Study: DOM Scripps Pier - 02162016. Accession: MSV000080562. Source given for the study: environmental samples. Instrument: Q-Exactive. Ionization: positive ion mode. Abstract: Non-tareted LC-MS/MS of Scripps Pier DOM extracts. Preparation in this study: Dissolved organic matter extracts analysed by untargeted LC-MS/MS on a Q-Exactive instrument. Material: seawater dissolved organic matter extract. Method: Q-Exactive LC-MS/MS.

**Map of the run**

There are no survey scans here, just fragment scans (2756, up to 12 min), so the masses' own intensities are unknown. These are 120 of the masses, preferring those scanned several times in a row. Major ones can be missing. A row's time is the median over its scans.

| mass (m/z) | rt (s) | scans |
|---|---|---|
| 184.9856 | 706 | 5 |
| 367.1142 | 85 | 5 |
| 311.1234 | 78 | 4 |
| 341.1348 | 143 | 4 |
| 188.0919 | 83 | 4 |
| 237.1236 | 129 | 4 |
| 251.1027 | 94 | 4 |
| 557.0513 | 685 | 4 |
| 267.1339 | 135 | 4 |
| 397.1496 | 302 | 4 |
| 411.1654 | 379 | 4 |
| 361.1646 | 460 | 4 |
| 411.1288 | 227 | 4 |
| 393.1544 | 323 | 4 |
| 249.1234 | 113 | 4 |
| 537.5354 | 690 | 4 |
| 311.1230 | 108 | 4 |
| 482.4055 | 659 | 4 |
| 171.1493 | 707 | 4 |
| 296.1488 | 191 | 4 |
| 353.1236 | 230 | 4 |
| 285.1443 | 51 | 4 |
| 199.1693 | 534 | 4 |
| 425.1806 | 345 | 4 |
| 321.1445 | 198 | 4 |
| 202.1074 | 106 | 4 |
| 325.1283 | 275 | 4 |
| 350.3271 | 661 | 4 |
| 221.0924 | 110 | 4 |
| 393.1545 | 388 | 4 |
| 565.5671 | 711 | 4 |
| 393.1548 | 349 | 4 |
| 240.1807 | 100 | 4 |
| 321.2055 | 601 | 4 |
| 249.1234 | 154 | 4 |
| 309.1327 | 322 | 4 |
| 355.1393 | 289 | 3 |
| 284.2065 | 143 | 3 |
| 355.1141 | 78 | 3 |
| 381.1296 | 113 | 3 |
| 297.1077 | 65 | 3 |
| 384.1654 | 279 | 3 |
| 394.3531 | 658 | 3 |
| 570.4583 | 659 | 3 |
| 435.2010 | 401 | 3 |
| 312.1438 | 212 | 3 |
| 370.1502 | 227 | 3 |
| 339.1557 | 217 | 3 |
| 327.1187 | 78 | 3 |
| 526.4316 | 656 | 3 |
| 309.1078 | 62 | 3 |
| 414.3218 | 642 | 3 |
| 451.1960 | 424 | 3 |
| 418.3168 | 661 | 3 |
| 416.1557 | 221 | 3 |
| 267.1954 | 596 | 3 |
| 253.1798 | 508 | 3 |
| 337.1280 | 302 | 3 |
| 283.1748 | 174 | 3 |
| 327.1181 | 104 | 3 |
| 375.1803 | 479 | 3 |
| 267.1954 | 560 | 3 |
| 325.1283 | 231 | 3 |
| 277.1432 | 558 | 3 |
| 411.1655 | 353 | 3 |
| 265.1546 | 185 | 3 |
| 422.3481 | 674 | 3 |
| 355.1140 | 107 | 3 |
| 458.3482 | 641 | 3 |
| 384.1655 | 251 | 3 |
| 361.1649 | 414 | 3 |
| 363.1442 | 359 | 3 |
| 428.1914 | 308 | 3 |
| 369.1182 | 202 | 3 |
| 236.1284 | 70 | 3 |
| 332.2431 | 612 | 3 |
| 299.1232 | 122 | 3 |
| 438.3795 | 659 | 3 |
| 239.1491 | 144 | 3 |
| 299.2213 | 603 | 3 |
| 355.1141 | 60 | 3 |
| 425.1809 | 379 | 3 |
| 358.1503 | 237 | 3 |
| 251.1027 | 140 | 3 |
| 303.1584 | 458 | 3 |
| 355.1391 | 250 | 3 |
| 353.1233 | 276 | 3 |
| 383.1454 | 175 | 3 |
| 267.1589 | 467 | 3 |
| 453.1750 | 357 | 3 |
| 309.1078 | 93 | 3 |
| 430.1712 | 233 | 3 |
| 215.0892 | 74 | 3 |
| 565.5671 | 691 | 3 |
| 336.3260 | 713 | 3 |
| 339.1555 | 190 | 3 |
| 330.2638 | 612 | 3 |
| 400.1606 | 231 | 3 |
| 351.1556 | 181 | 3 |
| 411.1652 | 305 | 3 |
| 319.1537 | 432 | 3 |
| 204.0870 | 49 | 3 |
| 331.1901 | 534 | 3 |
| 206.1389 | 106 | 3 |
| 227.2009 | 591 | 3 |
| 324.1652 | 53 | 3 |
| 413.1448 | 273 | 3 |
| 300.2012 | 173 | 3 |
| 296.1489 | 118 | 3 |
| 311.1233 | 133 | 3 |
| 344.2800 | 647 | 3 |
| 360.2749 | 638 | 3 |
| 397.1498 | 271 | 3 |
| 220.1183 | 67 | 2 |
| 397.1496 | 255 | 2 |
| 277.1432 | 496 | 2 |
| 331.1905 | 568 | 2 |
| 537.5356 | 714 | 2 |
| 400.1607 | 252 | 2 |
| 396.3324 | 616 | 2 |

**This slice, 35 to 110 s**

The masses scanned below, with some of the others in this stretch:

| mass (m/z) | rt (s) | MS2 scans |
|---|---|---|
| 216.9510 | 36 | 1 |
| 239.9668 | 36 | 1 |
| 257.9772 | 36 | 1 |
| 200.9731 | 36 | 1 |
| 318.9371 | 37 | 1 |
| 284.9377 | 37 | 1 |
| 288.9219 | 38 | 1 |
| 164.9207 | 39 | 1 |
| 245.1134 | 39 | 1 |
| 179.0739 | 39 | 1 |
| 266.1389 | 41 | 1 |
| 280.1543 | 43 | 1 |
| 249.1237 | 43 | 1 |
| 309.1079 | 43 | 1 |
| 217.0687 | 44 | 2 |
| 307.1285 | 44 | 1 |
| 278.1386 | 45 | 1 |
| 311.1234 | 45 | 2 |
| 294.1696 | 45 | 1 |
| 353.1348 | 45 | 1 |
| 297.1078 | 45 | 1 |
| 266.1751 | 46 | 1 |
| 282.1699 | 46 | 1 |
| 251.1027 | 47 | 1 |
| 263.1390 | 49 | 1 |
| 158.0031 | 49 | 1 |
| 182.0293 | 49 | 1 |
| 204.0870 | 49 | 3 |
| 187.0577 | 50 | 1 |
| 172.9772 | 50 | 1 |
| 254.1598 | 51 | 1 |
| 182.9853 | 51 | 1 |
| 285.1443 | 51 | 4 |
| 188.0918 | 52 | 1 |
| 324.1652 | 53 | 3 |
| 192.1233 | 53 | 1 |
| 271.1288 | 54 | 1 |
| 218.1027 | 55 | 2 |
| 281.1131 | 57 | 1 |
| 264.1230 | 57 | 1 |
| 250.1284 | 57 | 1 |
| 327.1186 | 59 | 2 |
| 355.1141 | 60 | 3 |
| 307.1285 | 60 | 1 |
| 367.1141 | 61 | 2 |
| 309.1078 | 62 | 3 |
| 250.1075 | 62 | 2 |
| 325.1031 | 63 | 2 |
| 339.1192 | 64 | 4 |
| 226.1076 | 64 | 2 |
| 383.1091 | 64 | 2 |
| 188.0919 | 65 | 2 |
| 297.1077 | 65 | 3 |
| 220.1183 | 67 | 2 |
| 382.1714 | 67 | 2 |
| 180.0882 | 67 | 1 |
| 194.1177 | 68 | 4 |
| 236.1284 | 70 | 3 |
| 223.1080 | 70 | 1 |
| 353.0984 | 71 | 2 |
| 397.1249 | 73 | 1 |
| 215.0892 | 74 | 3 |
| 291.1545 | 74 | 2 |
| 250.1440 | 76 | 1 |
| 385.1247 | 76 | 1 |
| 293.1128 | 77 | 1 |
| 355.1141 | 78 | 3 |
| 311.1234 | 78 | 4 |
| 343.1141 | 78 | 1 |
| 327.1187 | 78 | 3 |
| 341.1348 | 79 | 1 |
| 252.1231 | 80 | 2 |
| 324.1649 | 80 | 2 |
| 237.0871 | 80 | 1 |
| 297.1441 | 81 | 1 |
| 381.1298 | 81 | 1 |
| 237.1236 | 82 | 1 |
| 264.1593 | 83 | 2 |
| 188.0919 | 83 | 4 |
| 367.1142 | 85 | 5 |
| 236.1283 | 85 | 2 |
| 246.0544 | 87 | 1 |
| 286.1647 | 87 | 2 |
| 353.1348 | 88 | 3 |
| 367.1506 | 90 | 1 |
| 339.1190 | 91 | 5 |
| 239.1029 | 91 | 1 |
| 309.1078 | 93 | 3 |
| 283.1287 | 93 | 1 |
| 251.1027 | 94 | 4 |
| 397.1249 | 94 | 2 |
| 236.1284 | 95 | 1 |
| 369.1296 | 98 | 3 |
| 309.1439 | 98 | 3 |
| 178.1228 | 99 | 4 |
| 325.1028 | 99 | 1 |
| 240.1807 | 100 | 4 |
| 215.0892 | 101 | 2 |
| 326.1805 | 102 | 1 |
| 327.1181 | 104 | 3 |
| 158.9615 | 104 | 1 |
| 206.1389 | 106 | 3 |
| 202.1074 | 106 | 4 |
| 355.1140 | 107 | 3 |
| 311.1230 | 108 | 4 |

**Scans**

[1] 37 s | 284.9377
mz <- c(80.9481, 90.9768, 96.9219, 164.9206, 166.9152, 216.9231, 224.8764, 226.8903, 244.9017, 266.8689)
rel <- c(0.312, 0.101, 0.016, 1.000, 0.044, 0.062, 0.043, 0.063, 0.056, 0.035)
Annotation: Likely inorganic or metal-containing ion. (p = 0.80)

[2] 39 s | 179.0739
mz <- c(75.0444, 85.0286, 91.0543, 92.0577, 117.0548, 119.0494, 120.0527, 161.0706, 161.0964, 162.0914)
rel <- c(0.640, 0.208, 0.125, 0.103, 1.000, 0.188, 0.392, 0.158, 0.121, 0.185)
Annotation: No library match. No confident formula. By mass alone: 117.0548 C5H9O3+, 75.0444 C3H7O2+.

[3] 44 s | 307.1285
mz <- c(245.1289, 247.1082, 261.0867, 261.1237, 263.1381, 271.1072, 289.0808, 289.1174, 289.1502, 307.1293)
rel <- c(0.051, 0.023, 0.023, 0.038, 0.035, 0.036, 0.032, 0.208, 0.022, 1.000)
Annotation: The ion is C15H19N2O5+.

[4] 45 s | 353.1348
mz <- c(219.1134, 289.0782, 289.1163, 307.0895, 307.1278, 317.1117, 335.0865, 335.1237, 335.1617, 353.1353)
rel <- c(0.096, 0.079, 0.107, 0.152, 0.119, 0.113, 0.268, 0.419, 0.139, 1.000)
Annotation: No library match. No confident formula. Losses from the precursor: H2O to 335.1237.

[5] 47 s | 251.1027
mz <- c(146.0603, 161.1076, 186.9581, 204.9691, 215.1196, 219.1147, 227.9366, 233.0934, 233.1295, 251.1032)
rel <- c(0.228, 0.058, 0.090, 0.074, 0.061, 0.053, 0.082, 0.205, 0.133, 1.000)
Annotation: The ion is C12H15N2O4+. A better scan would help confirm this.

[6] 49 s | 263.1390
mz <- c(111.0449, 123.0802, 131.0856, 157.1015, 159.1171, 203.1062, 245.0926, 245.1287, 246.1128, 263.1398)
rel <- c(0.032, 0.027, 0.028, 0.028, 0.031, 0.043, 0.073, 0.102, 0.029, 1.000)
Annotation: Ion formula probably C14H19N2O3+. (p = 0.68).
Peak formulas, by exact mass: 263.1398: C14H19N2O3+ precursor | 246.1128: C14H16NO3+ (loss of NH3) | 245.1287: C14H17N2O2+ (loss of H2O) | 203.1062: C13H15O2+ (loss of CH4N2O) | 159.1171: C12H15+ | 157.1015: C12H13+ | 131.0856: C10H11+ | 123.0802: C8H11O+ | 111.0449: C6H7O2+

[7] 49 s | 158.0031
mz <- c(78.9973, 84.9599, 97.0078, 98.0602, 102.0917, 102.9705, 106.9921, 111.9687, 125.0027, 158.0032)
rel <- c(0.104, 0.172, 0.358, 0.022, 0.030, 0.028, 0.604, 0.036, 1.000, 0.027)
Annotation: Reads as calcium adduct ion (CaC6H4N3+). (p = 0.67)

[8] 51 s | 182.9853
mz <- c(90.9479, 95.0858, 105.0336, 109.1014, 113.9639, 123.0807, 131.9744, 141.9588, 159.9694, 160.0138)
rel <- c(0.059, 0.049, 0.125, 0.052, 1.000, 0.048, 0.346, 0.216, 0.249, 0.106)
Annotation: Reads as iron adduct ion (FeC5H7N2O2+). A better scan would help confirm this. (p = 0.91)

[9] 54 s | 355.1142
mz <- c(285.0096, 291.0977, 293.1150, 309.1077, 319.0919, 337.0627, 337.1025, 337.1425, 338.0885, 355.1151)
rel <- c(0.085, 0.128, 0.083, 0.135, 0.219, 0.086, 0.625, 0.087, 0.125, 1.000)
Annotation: Likely formula C15H18N2O8 ([M+H]+, ion C15H19N2O8+). A better scan would help confirm this. (p = 0.72).
Peak formulas, by exact mass: 355.1151: C15H19N2O8+ precursor | 338.0885: C15H16NO8+ (loss of NH3) | 337.1025: C15H17N2O7+ (loss of H2O) | 319.0919: C15H15N2O6+ (loss of 2 H2O) | 309.1077: C14H17N2O6+ (loss of CH2O2) | 291.0977: C14H15N2O5+ (loss of CH2O2 + H2O)

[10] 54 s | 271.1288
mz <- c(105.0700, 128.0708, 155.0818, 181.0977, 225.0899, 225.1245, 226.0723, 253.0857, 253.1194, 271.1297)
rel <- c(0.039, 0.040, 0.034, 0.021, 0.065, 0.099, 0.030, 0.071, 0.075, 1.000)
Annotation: Ion formula probably C12H19N2O5+. (p = 0.90).
Peak formulas, by exact mass: 271.1297: C12H19N2O5+ precursor | 253.1194: C12H17N2O4+ (loss of H2O) | 226.0723: C10H12NO5+ (loss of C2H7N) | 225.1245: C11H17N2O3+ (loss of CH2O2) | 181.0977: C9H13N2O2+ (loss of C3H6O3) | 155.0818: C7H11N2O2+ | 128.0708: C6H10NO2+ | 105.0700: C8H9+

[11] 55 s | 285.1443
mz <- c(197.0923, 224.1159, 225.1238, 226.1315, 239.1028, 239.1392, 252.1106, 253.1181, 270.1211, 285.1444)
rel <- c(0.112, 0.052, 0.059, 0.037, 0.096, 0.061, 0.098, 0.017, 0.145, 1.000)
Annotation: Likely Palythene, CC=CNC1=C(OC)C(=NCC(=O)O)CC(O)(CO)C1 (C13H20N2O5, [M+H]+). (p = 0.76). Likely class: Carboxylic acids and derivatives.
Ranked candidates for C13H20N2O5 [M+H]+: Palythene, CC=CNC1=C(OC)C(=NCC(=O)O)CC(O)(CO)C1, p=0.76 | not listed, p=0.24
Peak formulas, by exact mass: 285.1444: C13H21N2O5+ precursor | 270.1211: C12H18N2O5+• | 253.1181: C12H17N2O4+ (loss of CH4O) | 252.1106: C12H16N2O4+• | 239.1392: C12H19N2O3+ (loss of CH2O2) | 239.1028: C11H15N2O4+ (loss of C2H6O) | 226.1315: C11H18N2O3+• | 225.1238: C11H17N2O3+ (loss of C2H4O2) | 224.1159: C11H16N2O3+• | 197.0923: C9H13N2O3+ (loss of C4H8O2)

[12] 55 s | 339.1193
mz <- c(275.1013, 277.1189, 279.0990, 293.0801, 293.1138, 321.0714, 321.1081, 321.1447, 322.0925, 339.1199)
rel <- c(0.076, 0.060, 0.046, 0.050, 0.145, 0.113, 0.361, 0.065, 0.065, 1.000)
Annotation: Likely formula C15H18N2O7 ([M+H]+, ion C15H19N2O7+). (p = 0.83).
Peak formulas, by exact mass: 339.1199: C15H19N2O7+ precursor | 322.0925: C15H16NO7+ (loss of NH3) | 321.1081: C15H17N2O6+ (loss of H2O) | 293.1138: C14H17N2O5+ (loss of CH2O2) | 279.0990: C13H15N2O5+ (loss of C2H4O2) | 277.1189: C14H17N2O4+ (loss of CH2O3) | 275.1013: C11H17NO7+•

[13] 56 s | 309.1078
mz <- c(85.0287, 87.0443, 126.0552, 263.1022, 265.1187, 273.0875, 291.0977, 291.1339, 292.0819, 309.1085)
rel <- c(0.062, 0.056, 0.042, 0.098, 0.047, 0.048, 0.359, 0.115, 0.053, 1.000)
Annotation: Likely formula C14H16N2O6 ([M+H]+, ion C14H17N2O6+). (p = 0.86).
Peak formulas, by exact mass: 309.1085: C14H17N2O6+ precursor | 292.0819: C14H14NO6+ (loss of NH3) | 291.0977: C14H15N2O5+ (loss of H2O) | 273.0875: C14H13N2O4+ (loss of 2 H2O) | 265.1187: C13H17N2O4+ (loss of CO2) | 263.1022: C13H15N2O4+ (loss of CH2O2) | 126.0552: C6H8NO2+ | 87.0443: C4H7O2+ | 85.0287: C4H5O2+

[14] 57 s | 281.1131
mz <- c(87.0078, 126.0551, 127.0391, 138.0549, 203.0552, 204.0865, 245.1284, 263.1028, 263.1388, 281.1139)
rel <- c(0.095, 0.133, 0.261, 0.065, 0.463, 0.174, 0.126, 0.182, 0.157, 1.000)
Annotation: Ion formula probably C13H17N2O5+. This ion alone may not settle the call. (p = 0.53).
Peak formulas, by exact mass: 281.1139: C13H17N2O5+ precursor | 263.1028: C13H15N2O4+ (loss of H2O) | 204.0865: C8H14NO5+ (loss of C5H3N) | 138.0549: C7H8NO2+ | 127.0391: C6H7O3+ | 126.0551: C6H8NO2+ | 87.0078: C3H3O3+

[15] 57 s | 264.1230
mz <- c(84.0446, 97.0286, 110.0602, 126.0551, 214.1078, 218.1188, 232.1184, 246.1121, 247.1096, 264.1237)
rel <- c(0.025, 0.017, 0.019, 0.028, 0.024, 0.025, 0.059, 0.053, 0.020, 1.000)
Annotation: The ion is C14H18NO4+. (p = 1.00).
Peak formulas, by exact mass: 264.1237: C14H18NO4+ precursor | 246.1121: C14H16NO3+ (loss of H2O) | 218.1188: C13H16NO2+ (loss of CH2O2) | 214.1078: C10H16NO4+ (loss of C4H2) | 126.0551: C6H8NO2+ | 110.0602: C6H8NO+ | 97.0286: C5H5O2+ | 84.0446: C4H6NO+

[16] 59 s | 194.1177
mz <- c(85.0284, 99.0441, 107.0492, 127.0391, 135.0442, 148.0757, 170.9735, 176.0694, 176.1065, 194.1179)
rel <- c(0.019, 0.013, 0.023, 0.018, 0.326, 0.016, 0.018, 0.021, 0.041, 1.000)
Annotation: Likely formula C11H15NO2 ([M+H]+, ion C11H16NO2+). (p = 0.85).
Ranked candidates for C11H15NO2 [M+H]+: 2-phenyl-2-(propylamino)acetic acid, CCCNC(C(=O)O)c1ccccc1, p=0.14 | 2-phenyl-2-(trimethylazaniumyl)acetate, C[N+](C)(C)C(C(=O)[O-])c1ccccc1, p=0.07 | not listed, p=0.79
Peak formulas, by exact mass: 194.1179: C11H16NO2+ precursor | 176.1065: C11H14NO+ (loss of H2O) | 148.0757: C9H10NO+ (loss of C2H6O) | 135.0442: C8H7O2+ (loss of C3H9N) | 107.0492: C7H7O+ (loss of C4H9NO) | 85.0284: C4H5O2+

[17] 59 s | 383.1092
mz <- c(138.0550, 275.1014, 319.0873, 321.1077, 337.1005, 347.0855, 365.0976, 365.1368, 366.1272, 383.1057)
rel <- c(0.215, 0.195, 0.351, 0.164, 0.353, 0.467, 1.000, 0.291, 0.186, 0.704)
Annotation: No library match. No confident formula. By mass alone: 138.0550 C7H8NO2+.

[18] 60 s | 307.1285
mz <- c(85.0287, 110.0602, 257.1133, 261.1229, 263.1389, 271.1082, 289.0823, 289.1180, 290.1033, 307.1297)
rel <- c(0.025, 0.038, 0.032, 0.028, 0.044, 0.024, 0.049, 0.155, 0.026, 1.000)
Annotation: Ion formula probably C15H19N2O5+. (p = 0.83).
Peak formulas, by exact mass: 307.1297: C15H19N2O5+ precursor | 290.1033: C15H16NO5+ (loss of NH3) | 289.1180: C15H17N2O4+ (loss of H2O) | 271.1082: C15H15N2O3+ (loss of 2 H2O) | 263.1389: C14H19N2O3+ (loss of CO2) | 261.1229: C14H17N2O3+ (loss of CH2O2) | 257.1133: C11H17N2O5+ (loss of C4H2) | 110.0602: C6H8NO+ | 85.0287: C4H5O2+

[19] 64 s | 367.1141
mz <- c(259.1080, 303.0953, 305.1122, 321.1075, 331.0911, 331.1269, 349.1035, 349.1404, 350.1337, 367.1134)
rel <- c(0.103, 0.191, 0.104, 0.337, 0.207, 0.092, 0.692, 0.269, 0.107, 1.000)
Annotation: Ion formula probably C16H19N2O8+. A better scan would help confirm this. (p = 0.89).
Peak formulas, by exact mass: 367.1134: C16H19N2O8+ precursor | 349.1035: C16H17N2O7+ (loss of H2O) | 321.1075: C15H17N2O6+ (loss of CH2O2) | 303.0953: C12H17NO8+• | 259.1080: C14H15N2O3+

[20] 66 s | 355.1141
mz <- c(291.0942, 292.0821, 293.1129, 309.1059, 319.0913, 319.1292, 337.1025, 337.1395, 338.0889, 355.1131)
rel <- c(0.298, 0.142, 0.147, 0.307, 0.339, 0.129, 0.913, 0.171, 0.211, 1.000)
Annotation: Likely formula C15H18N2O8 ([M+H]+, ion C15H19N2O8+). (p = 0.86).
Peak formulas, by exact mass: 355.1131: C15H19N2O8+ precursor | 338.0889: C15H16NO8+ (loss of NH3) | 337.1025: C15H17N2O7+ (loss of H2O) | 293.1129: C14H17N2O5+ (loss of CH2O3) | 292.0821: C14H14NO6+ (loss of CH5NO2) | 291.0942: C11H17NO8+•

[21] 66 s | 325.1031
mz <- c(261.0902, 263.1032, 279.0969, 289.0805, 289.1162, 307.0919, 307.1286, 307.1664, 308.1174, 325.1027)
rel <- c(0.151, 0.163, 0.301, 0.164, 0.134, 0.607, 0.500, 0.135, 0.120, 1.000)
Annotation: Likely formula C14H16N2O7 ([M+H]+, ion C14H17N2O7+). (p = 0.83).
Peak formulas, by exact mass: 325.1027: C14H17N2O7+ precursor | 307.0919: C14H15N2O6+ (loss of H2O) | 279.0969: C13H15N2O5+ (loss of CH2O2) | 263.1032: C13H15N2O4+ (loss of CH2O3)

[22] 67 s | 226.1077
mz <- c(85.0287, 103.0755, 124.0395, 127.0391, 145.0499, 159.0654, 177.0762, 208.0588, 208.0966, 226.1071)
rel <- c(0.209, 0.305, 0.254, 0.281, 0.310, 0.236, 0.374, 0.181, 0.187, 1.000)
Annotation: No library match. No confident formula. Losses from the precursor: H2O to 208.0966. By mass alone: 145.0499 C6H9O4+, 127.0391 C6H7O3+, 124.0395 C6H6NO2+, 103.0755 C5H11O2+, 85.0287 C4H5O2+.

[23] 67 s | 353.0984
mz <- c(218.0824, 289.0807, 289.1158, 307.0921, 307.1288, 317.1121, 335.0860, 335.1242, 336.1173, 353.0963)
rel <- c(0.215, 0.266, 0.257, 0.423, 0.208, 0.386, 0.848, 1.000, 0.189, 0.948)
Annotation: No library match. No confident formula. Losses from the precursor: CH2O2 to 307.0921.

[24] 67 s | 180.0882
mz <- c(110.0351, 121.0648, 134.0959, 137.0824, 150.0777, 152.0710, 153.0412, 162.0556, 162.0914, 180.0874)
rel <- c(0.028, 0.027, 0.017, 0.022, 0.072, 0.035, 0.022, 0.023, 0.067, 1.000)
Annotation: Likely formula C7H9N5O ([M+H]+, ion C7H10N5O+).

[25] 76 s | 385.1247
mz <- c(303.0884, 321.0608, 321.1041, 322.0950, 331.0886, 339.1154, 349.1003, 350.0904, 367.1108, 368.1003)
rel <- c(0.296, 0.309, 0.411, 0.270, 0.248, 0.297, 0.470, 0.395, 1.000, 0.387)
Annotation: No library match. No confident formula.

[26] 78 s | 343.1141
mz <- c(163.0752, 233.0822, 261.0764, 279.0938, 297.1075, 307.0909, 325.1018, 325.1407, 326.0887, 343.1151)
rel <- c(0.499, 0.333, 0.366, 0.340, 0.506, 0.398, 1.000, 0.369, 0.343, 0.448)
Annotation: Ion formula probably C14H19N2O8+. This ion alone may not settle the call. (p = 0.86).
Peak formulas, by exact mass: 343.1151: C14H19N2O8+ precursor | 326.0887: C14H16NO8+ (loss of NH3) | 297.1075: C13H17N2O6+ (loss of CH2O2) | 233.0822: C13H13O4+ | 163.0752: C10H11O2+

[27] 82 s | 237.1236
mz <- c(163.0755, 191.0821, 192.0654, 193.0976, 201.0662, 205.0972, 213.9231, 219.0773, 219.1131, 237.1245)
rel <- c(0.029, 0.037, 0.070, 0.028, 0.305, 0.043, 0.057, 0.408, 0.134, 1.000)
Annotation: Ion formula probably C12H17N2O3+.

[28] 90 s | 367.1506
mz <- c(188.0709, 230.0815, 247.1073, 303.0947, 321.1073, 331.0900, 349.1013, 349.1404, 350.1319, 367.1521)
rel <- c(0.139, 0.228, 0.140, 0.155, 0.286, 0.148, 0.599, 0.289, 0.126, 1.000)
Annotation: Likely formula C17H22N2O7 ([M+H]+, ion C17H23N2O7+).

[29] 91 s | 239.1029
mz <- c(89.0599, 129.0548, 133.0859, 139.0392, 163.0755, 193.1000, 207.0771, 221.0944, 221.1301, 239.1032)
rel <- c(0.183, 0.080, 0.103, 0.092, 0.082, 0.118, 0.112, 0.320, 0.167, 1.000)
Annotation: Ion formula probably C11H15N2O4+. (p = 0.86).
Ranked candidates for C11H14N2O4 [M+H]+: 4-AHCP, NC(CC1=CCCCc2o[nH]c(=O)c21)C(=O)O, p=0.16 | not listed, p=0.84
Peak formulas, by exact mass: 239.1032: C11H15N2O4+ precursor | 207.0771: C10H11N2O3+ (loss of CH4O) | 163.0755: C10H11O2+ (loss of CH4N2O2) | 139.0392: C7H7O3+ | 129.0548: C6H9O3+ | 89.0599: C4H9O2+

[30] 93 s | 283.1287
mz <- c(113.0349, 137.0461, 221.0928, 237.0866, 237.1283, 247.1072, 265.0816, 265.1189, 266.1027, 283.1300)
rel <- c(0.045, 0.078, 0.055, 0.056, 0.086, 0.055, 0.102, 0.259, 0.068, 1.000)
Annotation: Likely formula C13H18N2O5 ([M+H]+, ion C13H19N2O5+). (p = 0.81).
Peak formulas, by exact mass: 283.1300: C13H19N2O5+ precursor | 266.1027: C13H16NO5+ (loss of NH3) | 265.1189: C13H17N2O4+ (loss of H2O) | 247.1072: C13H15N2O3+ (loss of 2 H2O) | 237.0866: C11H13N2O4+ (loss of C2H6O) | 221.0928: C11H13N2O3+ (loss of C2H6O2) | 113.0349: C4H5N2O2+

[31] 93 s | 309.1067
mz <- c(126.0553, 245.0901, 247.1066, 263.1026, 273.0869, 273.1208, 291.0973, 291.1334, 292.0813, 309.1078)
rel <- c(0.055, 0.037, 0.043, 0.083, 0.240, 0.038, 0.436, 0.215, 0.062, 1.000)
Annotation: Likely formula C14H16N2O6 ([M+H]+, ion C14H17N2O6+). (p = 0.85).
Peak formulas, by exact mass: 309.1078: C14H17N2O6+ precursor | 292.0813: C14H14NO6+ (loss of NH3) | 291.0973: C14H15N2O5+ (loss of H2O) | 273.0869: C14H13N2O4+ (loss of 2 H2O) | 263.1026: C13H15N2O4+ (loss of CH2O2) | 126.0553: C6H8NO2+

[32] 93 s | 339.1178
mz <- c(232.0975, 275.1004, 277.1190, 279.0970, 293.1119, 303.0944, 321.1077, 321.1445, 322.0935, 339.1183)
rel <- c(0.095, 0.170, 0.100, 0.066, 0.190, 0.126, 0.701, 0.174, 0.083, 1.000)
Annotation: Likely formula C15H18N2O7 ([M+H]+, ion C15H19N2O7+). (p = 0.87).
Peak formulas, by exact mass: 339.1183: C15H19N2O7+ precursor | 322.0935: C15H16NO7+ (loss of NH3) | 321.1077: C15H17N2O6+ (loss of H2O) | 279.0970: C13H15N2O5+ (loss of C2H4O2) | 277.1190: C14H17N2O4+ (loss of CH2O3) | 275.1004: C11H17NO7+• | 232.0975: C13H14NO3+

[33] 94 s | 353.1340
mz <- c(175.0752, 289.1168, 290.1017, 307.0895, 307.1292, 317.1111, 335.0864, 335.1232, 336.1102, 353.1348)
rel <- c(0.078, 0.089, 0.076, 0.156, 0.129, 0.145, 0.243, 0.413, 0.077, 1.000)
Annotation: Ion formula probably C16H21N2O7+. A better scan would help confirm this. (p = 0.83).
Peak formulas, by exact mass: 353.1348: C16H21N2O7+ precursor | 335.1232: C16H19N2O6+ (loss of H2O) | 307.1292: C15H19N2O5+ (loss of CH2O2) | 290.1017: C15H16NO5+ (loss of CH5NO2) | 289.1168: C12H19NO7+• | 175.0752: C11H11O2+

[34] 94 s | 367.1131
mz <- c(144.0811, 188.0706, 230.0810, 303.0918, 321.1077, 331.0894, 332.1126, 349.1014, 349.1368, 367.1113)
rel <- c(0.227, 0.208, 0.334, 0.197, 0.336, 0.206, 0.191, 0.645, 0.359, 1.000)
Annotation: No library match. No confident formula. Losses from the precursor: CH2O2 to 321.1077. By mass alone: 144.0811 C10H10N+.

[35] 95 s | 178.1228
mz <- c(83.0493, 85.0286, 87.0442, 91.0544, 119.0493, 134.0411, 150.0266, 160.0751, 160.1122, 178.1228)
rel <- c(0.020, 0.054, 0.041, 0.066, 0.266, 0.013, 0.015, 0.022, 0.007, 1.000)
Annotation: The ion is C11H16NO+. A better scan would help confirm this. (p = 0.97).
Peak formulas, by exact mass: 178.1228: C11H16NO+ precursor | 119.0493: C8H7O+ (loss of C3H9N) | 91.0544: C7H7+ (loss of C4H9NO) | 83.0493: C5H7O+ (loss of C6H9N)

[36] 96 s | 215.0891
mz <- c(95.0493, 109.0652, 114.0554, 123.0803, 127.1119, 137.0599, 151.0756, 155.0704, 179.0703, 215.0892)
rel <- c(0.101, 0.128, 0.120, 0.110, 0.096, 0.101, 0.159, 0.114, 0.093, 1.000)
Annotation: Ion formula probably C8H16NaO5+. A better scan would help confirm this. (p = 0.74).
Peak formulas, by exact mass: 215.0892: C8H16NaO5+ precursor | 155.0704: C8H11O3+ | 137.0599: C8H9O2+ | 123.0803: C8H11O+ | 109.0652: C7H9O+ | 95.0493: C6H7O+

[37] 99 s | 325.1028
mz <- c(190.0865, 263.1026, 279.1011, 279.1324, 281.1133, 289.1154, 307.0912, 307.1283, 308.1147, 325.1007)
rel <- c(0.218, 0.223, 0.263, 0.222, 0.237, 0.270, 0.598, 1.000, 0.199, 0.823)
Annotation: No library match. No confident formula. Losses from the precursor: CO2 to 281.1133.

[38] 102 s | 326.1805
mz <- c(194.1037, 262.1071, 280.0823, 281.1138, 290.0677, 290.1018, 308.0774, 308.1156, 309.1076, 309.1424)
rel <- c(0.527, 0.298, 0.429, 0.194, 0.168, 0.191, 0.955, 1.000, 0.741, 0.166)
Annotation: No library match. No confident formula.

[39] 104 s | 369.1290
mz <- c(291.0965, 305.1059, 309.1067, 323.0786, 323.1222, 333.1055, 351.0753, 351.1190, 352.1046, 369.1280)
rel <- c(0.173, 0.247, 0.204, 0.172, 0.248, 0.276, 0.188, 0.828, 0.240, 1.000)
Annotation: The ion is C16H21N2O8+. A better scan would help confirm this. (p = 0.91).
Peak formulas, by exact mass: 369.1280: C16H21N2O8+ precursor | 352.1046: C16H18NO8+ (loss of NH3) | 351.1190: C16H19N2O7+ (loss of H2O) | 291.0965: C11H17NO8+•

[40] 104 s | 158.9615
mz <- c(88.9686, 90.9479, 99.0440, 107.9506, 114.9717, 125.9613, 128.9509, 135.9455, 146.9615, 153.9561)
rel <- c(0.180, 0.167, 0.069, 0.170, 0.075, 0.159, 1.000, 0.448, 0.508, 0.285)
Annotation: Likely salt cluster ion. (p = 0.80)

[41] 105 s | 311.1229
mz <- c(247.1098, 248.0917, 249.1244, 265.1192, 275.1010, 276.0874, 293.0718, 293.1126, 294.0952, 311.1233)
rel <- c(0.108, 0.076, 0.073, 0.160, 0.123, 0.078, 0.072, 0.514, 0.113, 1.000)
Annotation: Ion formula probably C14H19N2O6+. (p = 0.80).
Peak formulas, by exact mass: 311.1233: C14H19N2O6+ precursor | 293.1126: C14H17N2O5+ (loss of H2O) | 276.0874: C14H14NO5+ (loss of H2O + NH3) | 265.1192: C13H17N2O4+ (loss of CH2O2) | 249.1244: C13H17N2O3+ (loss of CH2O3) | 248.0917: C13H14NO4+ (loss of CH5NO2)

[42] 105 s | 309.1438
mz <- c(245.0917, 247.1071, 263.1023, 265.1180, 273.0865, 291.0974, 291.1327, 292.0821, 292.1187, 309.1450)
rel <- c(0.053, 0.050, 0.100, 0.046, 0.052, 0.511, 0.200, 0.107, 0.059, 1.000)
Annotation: Ion formula probably C15H21N2O5+. A better scan would help confirm this.

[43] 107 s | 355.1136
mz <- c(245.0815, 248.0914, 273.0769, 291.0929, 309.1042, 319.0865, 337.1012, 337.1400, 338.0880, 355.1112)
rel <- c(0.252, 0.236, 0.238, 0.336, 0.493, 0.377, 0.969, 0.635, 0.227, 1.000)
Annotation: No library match. No confident formula. Losses from the precursor: NH3 to 338.0880.

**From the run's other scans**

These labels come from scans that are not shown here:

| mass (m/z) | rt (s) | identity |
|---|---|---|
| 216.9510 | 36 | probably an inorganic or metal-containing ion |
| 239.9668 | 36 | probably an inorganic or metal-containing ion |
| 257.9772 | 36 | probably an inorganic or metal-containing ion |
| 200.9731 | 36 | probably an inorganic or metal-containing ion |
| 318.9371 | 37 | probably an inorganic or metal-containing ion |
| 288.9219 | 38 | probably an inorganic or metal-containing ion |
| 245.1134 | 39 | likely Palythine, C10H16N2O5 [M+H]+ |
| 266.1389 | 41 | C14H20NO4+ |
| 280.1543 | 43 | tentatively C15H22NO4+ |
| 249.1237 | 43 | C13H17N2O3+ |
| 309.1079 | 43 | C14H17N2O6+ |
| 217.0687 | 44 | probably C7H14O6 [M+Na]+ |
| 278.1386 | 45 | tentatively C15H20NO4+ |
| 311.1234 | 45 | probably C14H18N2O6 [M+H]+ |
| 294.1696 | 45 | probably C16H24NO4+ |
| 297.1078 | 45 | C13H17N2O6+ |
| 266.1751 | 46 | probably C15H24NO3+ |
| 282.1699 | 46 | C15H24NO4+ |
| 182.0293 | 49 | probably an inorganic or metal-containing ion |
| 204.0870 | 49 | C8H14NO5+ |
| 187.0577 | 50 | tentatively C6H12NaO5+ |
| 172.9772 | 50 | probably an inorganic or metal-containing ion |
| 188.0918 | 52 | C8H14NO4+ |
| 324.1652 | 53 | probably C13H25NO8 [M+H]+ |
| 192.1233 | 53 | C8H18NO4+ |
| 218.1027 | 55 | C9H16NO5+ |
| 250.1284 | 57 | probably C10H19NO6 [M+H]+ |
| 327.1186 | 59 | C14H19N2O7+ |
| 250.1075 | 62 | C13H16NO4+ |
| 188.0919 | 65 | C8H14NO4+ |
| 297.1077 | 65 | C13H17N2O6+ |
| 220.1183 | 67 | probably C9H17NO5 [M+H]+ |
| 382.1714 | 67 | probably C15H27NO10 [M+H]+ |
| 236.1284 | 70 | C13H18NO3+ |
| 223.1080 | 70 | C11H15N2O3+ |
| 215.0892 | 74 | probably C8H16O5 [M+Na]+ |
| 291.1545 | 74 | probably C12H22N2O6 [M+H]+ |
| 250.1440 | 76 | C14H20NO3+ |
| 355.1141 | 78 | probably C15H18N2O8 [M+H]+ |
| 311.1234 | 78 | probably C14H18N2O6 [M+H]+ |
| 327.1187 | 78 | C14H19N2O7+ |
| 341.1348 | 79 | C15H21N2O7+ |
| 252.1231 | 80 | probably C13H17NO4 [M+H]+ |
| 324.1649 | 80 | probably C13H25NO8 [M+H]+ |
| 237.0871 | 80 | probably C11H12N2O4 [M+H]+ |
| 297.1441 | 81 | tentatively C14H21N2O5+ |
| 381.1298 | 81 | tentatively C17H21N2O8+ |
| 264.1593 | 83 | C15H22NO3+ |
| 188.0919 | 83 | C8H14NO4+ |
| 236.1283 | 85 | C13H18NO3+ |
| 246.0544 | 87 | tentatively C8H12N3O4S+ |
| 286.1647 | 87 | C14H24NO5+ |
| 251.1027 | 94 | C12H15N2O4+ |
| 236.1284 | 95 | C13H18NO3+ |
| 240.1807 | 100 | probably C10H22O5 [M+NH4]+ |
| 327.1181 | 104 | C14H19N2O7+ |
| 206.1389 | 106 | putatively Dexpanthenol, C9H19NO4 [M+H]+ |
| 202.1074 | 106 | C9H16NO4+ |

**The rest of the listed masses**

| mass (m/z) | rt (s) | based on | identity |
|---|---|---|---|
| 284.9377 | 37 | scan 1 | probably an inorganic or metal-containing ion |
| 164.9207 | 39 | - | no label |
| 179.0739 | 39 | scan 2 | no label |
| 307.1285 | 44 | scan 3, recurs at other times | probably C15H19N2O5+ (perhaps background, or a peak's tail) |
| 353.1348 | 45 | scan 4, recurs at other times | no label (perhaps background, or a peak's tail) |
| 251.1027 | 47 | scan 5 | probably C12H15N2O4+ |
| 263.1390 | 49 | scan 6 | tentatively C14H19N2O3+ |
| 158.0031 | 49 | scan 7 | probably a calcium adduct ion |
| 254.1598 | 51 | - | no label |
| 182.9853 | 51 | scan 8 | probably an iron adduct ion |
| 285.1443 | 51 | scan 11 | likely Palythene, C13H20N2O5 [M+H]+ |
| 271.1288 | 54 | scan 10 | tentatively C12H19N2O5+ |
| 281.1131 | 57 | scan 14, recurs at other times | tentatively C13H17N2O5+ (perhaps background, or a peak's tail) |
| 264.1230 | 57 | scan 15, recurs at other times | C14H18NO4+ (perhaps background, or a peak's tail) |
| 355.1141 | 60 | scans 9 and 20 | probably C15H18N2O8 [M+H]+ |
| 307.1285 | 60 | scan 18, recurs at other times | tentatively C15H19N2O5+ (perhaps background, or a peak's tail) |
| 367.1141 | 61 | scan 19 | tentatively C16H19N2O8+ |
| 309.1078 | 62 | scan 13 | probably C14H16N2O6 [M+H]+ |
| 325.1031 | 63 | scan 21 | probably C14H16N2O7 [M+H]+ |
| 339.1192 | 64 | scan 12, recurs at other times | probably C15H18N2O7 [M+H]+ (perhaps background, or a peak's tail) |
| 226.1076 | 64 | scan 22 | no label |
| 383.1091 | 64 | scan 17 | no label |
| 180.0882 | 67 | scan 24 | probably C7H9N5O [M+H]+ |
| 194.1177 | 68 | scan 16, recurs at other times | probably C11H15NO2 [M+H]+ (perhaps background, or a peak's tail) |
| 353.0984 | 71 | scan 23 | no label |
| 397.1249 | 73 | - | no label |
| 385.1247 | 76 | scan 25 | no label |
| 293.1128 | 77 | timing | probably [M+H-H2O]+ of the molecule that gives 311.1234 (C14H18N2O6) |
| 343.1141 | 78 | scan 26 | tentatively C14H19N2O8+ |
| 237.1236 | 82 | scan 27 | tentatively C12H17N2O3+ |
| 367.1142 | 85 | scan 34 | no label |
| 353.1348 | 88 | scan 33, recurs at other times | tentatively C16H21N2O7+ (perhaps background, or a peak's tail) |
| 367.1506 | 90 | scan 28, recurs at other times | probably C17H22N2O7 [M+H]+ (perhaps background, or a peak's tail) |
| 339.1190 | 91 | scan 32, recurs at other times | probably C15H18N2O7 [M+H]+ (perhaps background, or a peak's tail) |
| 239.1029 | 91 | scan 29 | tentatively C11H15N2O4+ |
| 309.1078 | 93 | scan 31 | probably C14H16N2O6 [M+H]+ |
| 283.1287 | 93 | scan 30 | probably C13H18N2O5 [M+H]+ |
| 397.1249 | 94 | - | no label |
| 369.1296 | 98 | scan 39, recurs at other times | probably C16H21N2O8+ (perhaps background, or a peak's tail) |
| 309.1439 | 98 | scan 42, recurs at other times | tentatively C15H21N2O5+ (perhaps background, or a peak's tail) |
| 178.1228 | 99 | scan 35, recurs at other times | probably C11H16NO+ (perhaps background, or a peak's tail) |
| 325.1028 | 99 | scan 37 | no label |
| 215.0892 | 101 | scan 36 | tentatively C8H16NaO5+ |
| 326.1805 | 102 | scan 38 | no label |
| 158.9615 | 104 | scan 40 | probably a salt cluster ion |
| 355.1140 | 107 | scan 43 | no label |
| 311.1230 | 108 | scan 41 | tentatively C14H19N2O6+ |

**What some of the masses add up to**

- At 78 s, 2 masses probably come from one molecule, C14H18N2O6: 311.1234 [M+H]+ and 293.1128 [M+H-H2O]+.